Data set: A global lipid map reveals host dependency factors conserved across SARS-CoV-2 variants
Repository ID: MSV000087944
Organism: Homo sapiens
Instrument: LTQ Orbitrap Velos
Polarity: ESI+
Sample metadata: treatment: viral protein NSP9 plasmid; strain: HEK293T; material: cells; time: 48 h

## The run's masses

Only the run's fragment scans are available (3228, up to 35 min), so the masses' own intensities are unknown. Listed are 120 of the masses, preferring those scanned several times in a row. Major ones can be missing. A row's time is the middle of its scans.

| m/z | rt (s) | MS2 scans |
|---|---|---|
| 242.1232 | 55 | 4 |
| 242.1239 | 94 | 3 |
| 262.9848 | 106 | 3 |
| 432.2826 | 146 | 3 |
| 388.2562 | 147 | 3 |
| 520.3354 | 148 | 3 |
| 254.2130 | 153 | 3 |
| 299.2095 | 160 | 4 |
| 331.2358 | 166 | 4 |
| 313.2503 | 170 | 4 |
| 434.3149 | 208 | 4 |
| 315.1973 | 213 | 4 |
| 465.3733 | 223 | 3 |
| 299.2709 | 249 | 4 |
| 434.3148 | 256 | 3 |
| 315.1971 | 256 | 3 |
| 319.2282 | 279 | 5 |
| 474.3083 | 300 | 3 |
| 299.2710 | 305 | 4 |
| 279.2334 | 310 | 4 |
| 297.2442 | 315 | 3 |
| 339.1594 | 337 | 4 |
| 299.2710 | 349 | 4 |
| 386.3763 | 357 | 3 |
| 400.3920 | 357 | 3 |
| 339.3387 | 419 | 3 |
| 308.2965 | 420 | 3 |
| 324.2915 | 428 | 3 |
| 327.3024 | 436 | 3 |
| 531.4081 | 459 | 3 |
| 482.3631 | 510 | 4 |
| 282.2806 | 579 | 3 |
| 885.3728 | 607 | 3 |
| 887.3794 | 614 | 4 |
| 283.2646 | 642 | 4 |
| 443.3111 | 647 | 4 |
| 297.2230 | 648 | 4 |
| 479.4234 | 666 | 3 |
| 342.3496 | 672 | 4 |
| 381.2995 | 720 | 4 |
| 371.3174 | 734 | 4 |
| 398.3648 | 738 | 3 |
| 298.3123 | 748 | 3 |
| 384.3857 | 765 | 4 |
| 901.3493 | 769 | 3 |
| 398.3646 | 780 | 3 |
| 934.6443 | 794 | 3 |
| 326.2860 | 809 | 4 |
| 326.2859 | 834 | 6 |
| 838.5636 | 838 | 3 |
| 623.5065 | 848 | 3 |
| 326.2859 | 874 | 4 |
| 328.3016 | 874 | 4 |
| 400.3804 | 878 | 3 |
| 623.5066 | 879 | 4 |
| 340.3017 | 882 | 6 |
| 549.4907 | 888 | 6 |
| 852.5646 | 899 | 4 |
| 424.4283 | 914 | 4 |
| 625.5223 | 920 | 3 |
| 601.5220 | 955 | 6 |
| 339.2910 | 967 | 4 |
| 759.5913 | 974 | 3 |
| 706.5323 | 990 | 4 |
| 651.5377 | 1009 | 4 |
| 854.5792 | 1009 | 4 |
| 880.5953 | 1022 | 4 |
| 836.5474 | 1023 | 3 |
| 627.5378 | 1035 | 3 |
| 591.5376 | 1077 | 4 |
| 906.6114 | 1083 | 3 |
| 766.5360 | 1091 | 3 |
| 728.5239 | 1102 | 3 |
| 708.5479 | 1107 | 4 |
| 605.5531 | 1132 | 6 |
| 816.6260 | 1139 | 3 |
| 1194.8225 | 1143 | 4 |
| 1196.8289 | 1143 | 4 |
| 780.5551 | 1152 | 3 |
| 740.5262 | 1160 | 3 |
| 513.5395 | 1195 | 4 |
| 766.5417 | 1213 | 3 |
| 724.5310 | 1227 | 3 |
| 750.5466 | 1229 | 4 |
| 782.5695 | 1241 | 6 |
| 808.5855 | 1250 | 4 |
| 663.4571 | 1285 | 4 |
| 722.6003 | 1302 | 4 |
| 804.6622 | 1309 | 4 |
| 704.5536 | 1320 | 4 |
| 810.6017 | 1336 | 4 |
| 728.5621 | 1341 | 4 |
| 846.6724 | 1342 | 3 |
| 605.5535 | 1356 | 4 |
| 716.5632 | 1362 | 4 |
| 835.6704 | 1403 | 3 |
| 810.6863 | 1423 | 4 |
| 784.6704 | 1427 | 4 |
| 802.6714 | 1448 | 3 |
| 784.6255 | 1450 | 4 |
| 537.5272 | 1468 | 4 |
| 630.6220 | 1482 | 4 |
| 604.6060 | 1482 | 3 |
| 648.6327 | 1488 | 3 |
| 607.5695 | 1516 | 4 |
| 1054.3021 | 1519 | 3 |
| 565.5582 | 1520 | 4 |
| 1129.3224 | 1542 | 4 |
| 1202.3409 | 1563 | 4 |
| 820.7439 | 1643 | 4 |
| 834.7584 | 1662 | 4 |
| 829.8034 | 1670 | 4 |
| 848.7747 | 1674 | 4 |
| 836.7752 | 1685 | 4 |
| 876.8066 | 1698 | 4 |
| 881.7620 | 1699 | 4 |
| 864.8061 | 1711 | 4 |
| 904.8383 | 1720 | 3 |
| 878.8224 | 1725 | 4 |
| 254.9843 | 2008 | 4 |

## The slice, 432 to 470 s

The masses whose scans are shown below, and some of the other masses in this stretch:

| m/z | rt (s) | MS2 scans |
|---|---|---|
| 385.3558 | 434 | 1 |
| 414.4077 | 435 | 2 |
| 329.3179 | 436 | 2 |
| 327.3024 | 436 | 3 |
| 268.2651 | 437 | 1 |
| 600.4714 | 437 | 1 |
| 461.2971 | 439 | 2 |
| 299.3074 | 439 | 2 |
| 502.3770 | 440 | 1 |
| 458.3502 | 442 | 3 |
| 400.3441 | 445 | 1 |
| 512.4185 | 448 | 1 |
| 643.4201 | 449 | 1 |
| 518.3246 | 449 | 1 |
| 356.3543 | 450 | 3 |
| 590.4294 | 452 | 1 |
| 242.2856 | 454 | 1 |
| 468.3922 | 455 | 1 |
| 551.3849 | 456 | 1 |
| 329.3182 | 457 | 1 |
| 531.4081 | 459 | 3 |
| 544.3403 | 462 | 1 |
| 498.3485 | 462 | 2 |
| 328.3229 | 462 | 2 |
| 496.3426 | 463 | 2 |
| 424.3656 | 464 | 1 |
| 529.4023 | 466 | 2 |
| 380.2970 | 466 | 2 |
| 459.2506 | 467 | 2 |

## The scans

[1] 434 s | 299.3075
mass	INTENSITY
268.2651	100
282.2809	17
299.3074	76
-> C18H39N2O+; most likely C18H38N2O as [M+H]+. No structure assigned. Confidence 1.00.
Chance of each structure for C18H38N2O [M+H]+: N-[3-(methylamino)propyl]tetradecanamide, CCCCCCCCCCCCCC(=O)NCCCNC, p=0.44 | other, p=0.56
Assigned peaks: 299.3074: precursor | 282.2809: C18H36NO+ (loss of NH3) | 268.2651: C17H34NO+ (loss of CH5N)

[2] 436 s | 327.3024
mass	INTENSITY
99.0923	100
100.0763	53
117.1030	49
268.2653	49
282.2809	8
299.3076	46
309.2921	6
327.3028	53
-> C19H39N2O2+; most likely C19H38N2O2 as [M+H]+. No structure assigned. Confidence 0.95.
Chance of each structure for C19H38N2O2 [M+H]+: CCCCCCCCCCCCCC(=O)NCCCCNC=O (in silico), p=0.07 | CCCCCCCCCCCCCC(=O)NCCCNC(C)=O (in silico), p=0.03 | CCCCCCCCCCCCCC(=O)NCCCN(C)C=O (in silico), p=0.03 | other, p=0.87
Assigned peaks: 327.3028: precursor | 309.2921: C19H37N2O+ (loss of H2O) | 299.3076: C18H39N2O+ (loss of CO) | 282.2809: C18H36NO+ (loss of CH3NO) | 268.2653: C17H34NO+ (loss of C2H5NO) | 117.1030: C5H13N2O+ | 100.0763: C5H10NO+ | 99.0923: C5H11N2+

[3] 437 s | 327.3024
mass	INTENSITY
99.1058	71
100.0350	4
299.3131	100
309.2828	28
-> Ion formula probably C19H39N2O2+. This scan alone may not settle the call. Some main peaks are unassigned, so the spectrum may be mixed.

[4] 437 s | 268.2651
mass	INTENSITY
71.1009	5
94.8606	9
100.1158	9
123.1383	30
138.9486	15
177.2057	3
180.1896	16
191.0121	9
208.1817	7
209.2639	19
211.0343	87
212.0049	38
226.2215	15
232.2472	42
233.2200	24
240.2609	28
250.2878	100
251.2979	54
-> Ion formula probably C17H34NO+. This scan alone may not settle the call. Some main peaks are unassigned, so the spectrum may be mixed.

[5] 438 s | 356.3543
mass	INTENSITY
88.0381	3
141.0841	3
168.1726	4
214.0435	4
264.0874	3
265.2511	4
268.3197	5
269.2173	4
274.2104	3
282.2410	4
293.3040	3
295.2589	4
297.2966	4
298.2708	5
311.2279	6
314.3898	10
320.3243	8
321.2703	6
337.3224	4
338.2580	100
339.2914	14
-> Ion formula probably C22H46NO2+. Some main peaks are unassigned, so the spectrum may be mixed.

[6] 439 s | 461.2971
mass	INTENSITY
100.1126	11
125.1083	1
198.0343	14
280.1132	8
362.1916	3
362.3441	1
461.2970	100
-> Candidate ion formulas, none certain: C33H37N2+, score 0.68; C25H41N4O2S+, score 0.10. Top candidate: [M+H]+ of C33H36N2. Assuming C33H37N2+: peaks explained: 362.1916 C27H24N+, 280.1132 C21H14N+, 125.1083 C7H13N2+, 100.1126 C6H14N+.

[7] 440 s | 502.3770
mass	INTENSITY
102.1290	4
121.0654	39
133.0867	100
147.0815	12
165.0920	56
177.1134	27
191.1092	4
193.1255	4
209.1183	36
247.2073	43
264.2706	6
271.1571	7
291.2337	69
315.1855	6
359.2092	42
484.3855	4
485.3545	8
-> Tentatively CCCCCCCCCc1ccc(OCCOCCOCCOCCOCCOCCO)cc1 or a related isomer (C27H48O7, [M+NH4]+). Confidence 0.52.
Chance of each structure for C27H48O7 [M+NH4]+: CCCCCCCCCc1ccc(OCCOCCOCCOCCOCCOCCO)cc1, p=0.37 | CCCCCCC(C)(C)c1ccc(OCCOCCOCCOCCOCCOCCO)cc1, p=0.29 | CCC(C)CCC(CC)c1ccc(OCCOCCOCCOCCOCCOCCO)cc1, p=0.04 | other, p=0.30
Assigned peaks: 359.2092: C18H31O7+ | 264.2706: C18H34N+ | 247.2073: C17H27O+ | 209.1183: C12H17O3+ | 165.0920: C10H13O2+ | 147.0815: C10H11O+ | 121.0654: C8H9O+

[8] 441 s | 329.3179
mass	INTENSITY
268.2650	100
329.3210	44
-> The ion is C19H41N2O2+. Confidence 0.98.
Chance of each structure for C19H40N2O2 [M+H]+: N,N-dimethyl-3-(tetradecanoylamino)propan-1-amine oxide, CCCCCCCCCCCCCC(=O)NCCC[N+](C)(C)[O-], p=0.28 | other, p=0.72
Assigned peaks: 329.3210: precursor | 268.2650: C17H34NO+ (loss of C2H7NO)

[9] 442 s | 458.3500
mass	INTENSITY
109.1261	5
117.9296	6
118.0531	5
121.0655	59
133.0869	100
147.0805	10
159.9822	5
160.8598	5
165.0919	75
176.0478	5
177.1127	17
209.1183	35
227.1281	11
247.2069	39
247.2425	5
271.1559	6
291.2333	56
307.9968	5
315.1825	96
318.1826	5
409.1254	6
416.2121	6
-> C25H48NO6+; most likely C25H44O6 as [M+NH4]+. No structure assigned. Confidence 0.99.
Chance of each structure for C25H44O6 [M+NH4]+: CCCCCCC(C)(C)c1ccc(OCCOCCOCCOCCOCCO)cc1, p=0.43 | CCCCCCCCCc1ccc(OCCOCCOCCOCCOCCO)cc1, p=0.11 | CCCCCC(C)(CC)c1ccc(OCCOCCOCCOCCOCCO)cc1, p=0.04 | CCC(C)CCC(CC)c1ccc(OCCOCCOCCOCCOCCO)cc1, p=0.04 | other, p=0.38
Assigned peaks: 315.1825: C16H27O6+ | 271.1559: C14H23O5+ | 247.2425: C18H31+ | 247.2069: C17H27O+ | 209.1183: C12H17O3+ | 165.0919: C10H13O2+ | 147.0805: C10H11O+ | 121.0655: C8H9O+

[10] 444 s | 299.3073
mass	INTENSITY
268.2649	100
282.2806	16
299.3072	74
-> C18H39N2O+; most likely C18H38N2O as [M+H]+. No structure assigned. Confidence 1.00.
Chance of each structure for C18H38N2O [M+H]+: N-[3-(methylamino)propyl]tetradecanamide, CCCCCCCCCCCCCC(=O)NCCCNC, p=0.39 | other, p=0.61
Assigned peaks: 299.3072: precursor | 282.2806: C18H36NO+ (loss of NH3) | 268.2649: C17H34NO+ (loss of CH5N)

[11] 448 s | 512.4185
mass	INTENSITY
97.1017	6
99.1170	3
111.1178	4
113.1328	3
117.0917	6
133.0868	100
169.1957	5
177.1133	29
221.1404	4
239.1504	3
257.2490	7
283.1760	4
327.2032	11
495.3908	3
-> C26H58NO8+; most likely C26H54O8 as [M+NH4]+. No structure assigned. Confidence 0.93.
Chance of each structure for C26H54O8 [M+NH4]+: Dodecylheptaglycol, CCCCCCCCCCCCOCCOCCOCCOCCOCCOCCOCCO, p=0.38 | CCCCCCCCCCC(C)OCCOCCOCCOCCOCCOCCOCCO (in silico), p=0.04 | CCCCCCCC(CCCC)OCCOCCOCCOCCOCCOCCOCCO, p=0.04 | other, p=0.54
Assigned peaks: 327.2032: C14H31O8+ | 257.2490: C16H33O2+ | 177.1133: C8H17O4+ | 169.1957: C12H25+ | 133.0868: C6H13O3+ | 117.0917: C6H13O2+ | 111.1178: C8H15+ | 97.1017: C7H13+

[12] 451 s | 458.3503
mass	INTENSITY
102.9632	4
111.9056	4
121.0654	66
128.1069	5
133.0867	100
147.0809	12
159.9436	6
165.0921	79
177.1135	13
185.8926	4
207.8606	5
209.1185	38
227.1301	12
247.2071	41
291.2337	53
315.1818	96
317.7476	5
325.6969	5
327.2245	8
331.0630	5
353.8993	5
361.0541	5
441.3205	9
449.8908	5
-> C25H48NO6+; most likely C25H44O6 as [M+NH4]+. No structure assigned. Confidence 0.99.
Chance of each structure for C25H44O6 [M+NH4]+: CCCCCCC(C)(C)c1ccc(OCCOCCOCCOCCOCCO)cc1, p=0.43 | CCCCCCCCCc1ccc(OCCOCCOCCOCCOCCO)cc1, p=0.11 | CCCCCC(C)(CC)c1ccc(OCCOCCOCCOCCOCCO)cc1, p=0.04 | CCC(C)CCC(CC)c1ccc(OCCOCCOCCOCCOCCO)cc1, p=0.04 | other, p=0.38
Assigned peaks: 315.1818: C16H27O6+ | 247.2071: C17H27O+ | 209.1185: C12H17O3+ | 165.0921: C10H13O2+ | 147.0809: C10H11O+ | 121.0654: C8H9O+

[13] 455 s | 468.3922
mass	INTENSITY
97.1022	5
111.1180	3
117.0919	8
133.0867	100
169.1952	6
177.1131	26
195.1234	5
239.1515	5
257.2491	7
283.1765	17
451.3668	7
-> C24H54NO7+; most likely C24H50O7 as [M+NH4]+. No structure assigned. Confidence 1.00.
Chance of each structure for C24H50O7 [M+NH4]+: Hexaethylene glycol monododecyl ether, CCCCCCCCCCCCOCCOCCOCCOCCOCCOCCO, p=0.55 | other, p=0.45
Assigned peaks: 451.3668: C24H51O7+ (loss of NH3) | 283.1765: C12H27O7+ | 257.2491: C16H33O2+ | 195.1234: C8H19O5+ | 169.1952: C12H25+ | 117.0919: C6H13O2+ | 97.1022: C7H13+

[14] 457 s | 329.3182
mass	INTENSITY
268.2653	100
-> The ion is C19H41N2O2+. Confidence 0.95.
Chance of each structure for C19H40N2O2 [M+H]+: N,N-dimethyl-3-(tetradecanoylamino)propan-1-amine oxide, CCCCCCCCCCCCCC(=O)NCCC[N+](C)(C)[O-], p=0.37 | other, p=0.63
Assigned peaks: 268.2653: C17H34NO+ (loss of C2H7NO)

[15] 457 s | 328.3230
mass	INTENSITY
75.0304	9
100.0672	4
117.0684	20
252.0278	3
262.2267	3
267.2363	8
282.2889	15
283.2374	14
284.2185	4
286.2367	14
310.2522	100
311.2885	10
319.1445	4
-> Ion formula probably C20H42NO2+. Some main peaks are unassigned, so the spectrum may be mixed.

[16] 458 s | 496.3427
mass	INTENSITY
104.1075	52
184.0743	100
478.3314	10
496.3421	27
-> lysophosphatidylcholine; LPC 16:0; C24H50NO7P; [M+H]+. Branching and the place of the chain on the backbone are not determined.
Assigned peaks: 496.3421: precursor | 478.3314: C24H49NO6P+ (loss of H2O) | 184.0743: C5H15NO4P+ | 104.1075: C5H14NO+

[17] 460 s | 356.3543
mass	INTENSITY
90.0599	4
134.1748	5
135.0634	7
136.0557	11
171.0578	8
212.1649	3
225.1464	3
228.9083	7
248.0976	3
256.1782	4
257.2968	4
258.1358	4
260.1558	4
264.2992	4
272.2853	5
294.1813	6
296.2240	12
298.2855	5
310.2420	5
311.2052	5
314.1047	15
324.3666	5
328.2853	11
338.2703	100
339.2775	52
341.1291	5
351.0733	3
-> Ion formula probably C22H46NO2+. Some main peaks are unassigned, so the spectrum may be mixed.

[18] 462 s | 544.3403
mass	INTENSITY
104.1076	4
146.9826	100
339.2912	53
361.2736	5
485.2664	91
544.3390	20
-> C26H52NNaO7P+; most likely C26H52NO7P as [M+Na]+. No structure assigned. Confidence 0.99. Likely class: Glycerophospholipids.
Assigned peaks: 544.3390: precursor | 485.2664: C23H43NaO7P+ (loss of C3H9N) | 361.2736: C21H38NaO3+ | 339.2912: C21H39O3+ | 146.9826: C2H5NaO4P+

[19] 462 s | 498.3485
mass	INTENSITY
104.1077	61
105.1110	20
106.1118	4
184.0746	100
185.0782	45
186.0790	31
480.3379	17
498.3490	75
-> The ion is C24H51NO7P+. The selected precursor is its M+2 isotope peak. Confidence 0.92.

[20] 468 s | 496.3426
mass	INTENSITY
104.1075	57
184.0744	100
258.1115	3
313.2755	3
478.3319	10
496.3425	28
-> LPC 16:0, C24H50NO7P, [M+H]+; lysophosphatidylcholine by its class-specific fragments.
Assigned peaks: 496.3425: precursor | 478.3319: C24H49NO6P+ (loss of H2O) | 184.0744: C5H15NO4P+ | 104.1075: C5H14NO+

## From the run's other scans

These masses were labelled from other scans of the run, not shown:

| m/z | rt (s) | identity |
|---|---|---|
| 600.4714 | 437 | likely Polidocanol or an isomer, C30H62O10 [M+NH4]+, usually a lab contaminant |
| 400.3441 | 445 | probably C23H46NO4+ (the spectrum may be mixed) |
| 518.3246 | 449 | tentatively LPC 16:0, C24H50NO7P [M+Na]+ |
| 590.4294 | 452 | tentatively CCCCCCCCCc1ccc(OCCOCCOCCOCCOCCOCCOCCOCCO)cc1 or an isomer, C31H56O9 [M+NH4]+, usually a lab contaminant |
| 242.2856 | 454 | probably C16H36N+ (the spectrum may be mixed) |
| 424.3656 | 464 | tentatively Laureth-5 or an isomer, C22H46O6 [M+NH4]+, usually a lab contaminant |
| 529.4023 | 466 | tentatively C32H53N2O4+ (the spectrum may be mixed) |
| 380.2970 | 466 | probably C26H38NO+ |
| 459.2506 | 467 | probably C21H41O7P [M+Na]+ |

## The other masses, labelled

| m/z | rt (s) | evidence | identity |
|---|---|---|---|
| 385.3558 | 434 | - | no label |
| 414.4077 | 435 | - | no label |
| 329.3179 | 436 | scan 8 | C19H41N2O2+ |
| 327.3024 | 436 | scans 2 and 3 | probably C19H38N2O2 [M+H]+ |
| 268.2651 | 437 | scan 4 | tentatively C17H34NO+ (the spectrum may be mixed) |
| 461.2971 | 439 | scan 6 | no label |
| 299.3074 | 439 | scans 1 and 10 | probably C18H38N2O [M+H]+ |
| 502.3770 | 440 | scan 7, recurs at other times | tentatively CCCCCCCCCc1ccc(OCCOCCOCCOCCOCCOCCO)cc1 or an isomer, C27H48O7 [M+NH4]+, usually a lab contaminant (perhaps background, or a peak's tail) |
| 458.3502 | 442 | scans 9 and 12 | probably C25H44O6 [M+NH4]+ |
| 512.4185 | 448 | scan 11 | probably C26H54O8 [M+NH4]+ |
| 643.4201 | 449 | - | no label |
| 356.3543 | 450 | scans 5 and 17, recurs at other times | tentatively C22H46NO2+ (the spectrum may be mixed) (perhaps background, or a peak's tail) |
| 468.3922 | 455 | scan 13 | probably C24H50O7 [M+NH4]+ |
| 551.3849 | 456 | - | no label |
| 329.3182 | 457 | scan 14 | C19H41N2O2+ |
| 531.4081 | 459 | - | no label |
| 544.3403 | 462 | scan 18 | probably C26H52NO7P [M+Na]+ |
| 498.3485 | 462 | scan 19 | perhaps an isotope peak of C24H51NO7P+ |
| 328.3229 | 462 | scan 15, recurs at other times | tentatively C20H42NO2+ (the spectrum may be mixed) (perhaps background, or a peak's tail) |
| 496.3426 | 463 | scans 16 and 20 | LPC 16:0, C24H50NO7P [M+H]+ |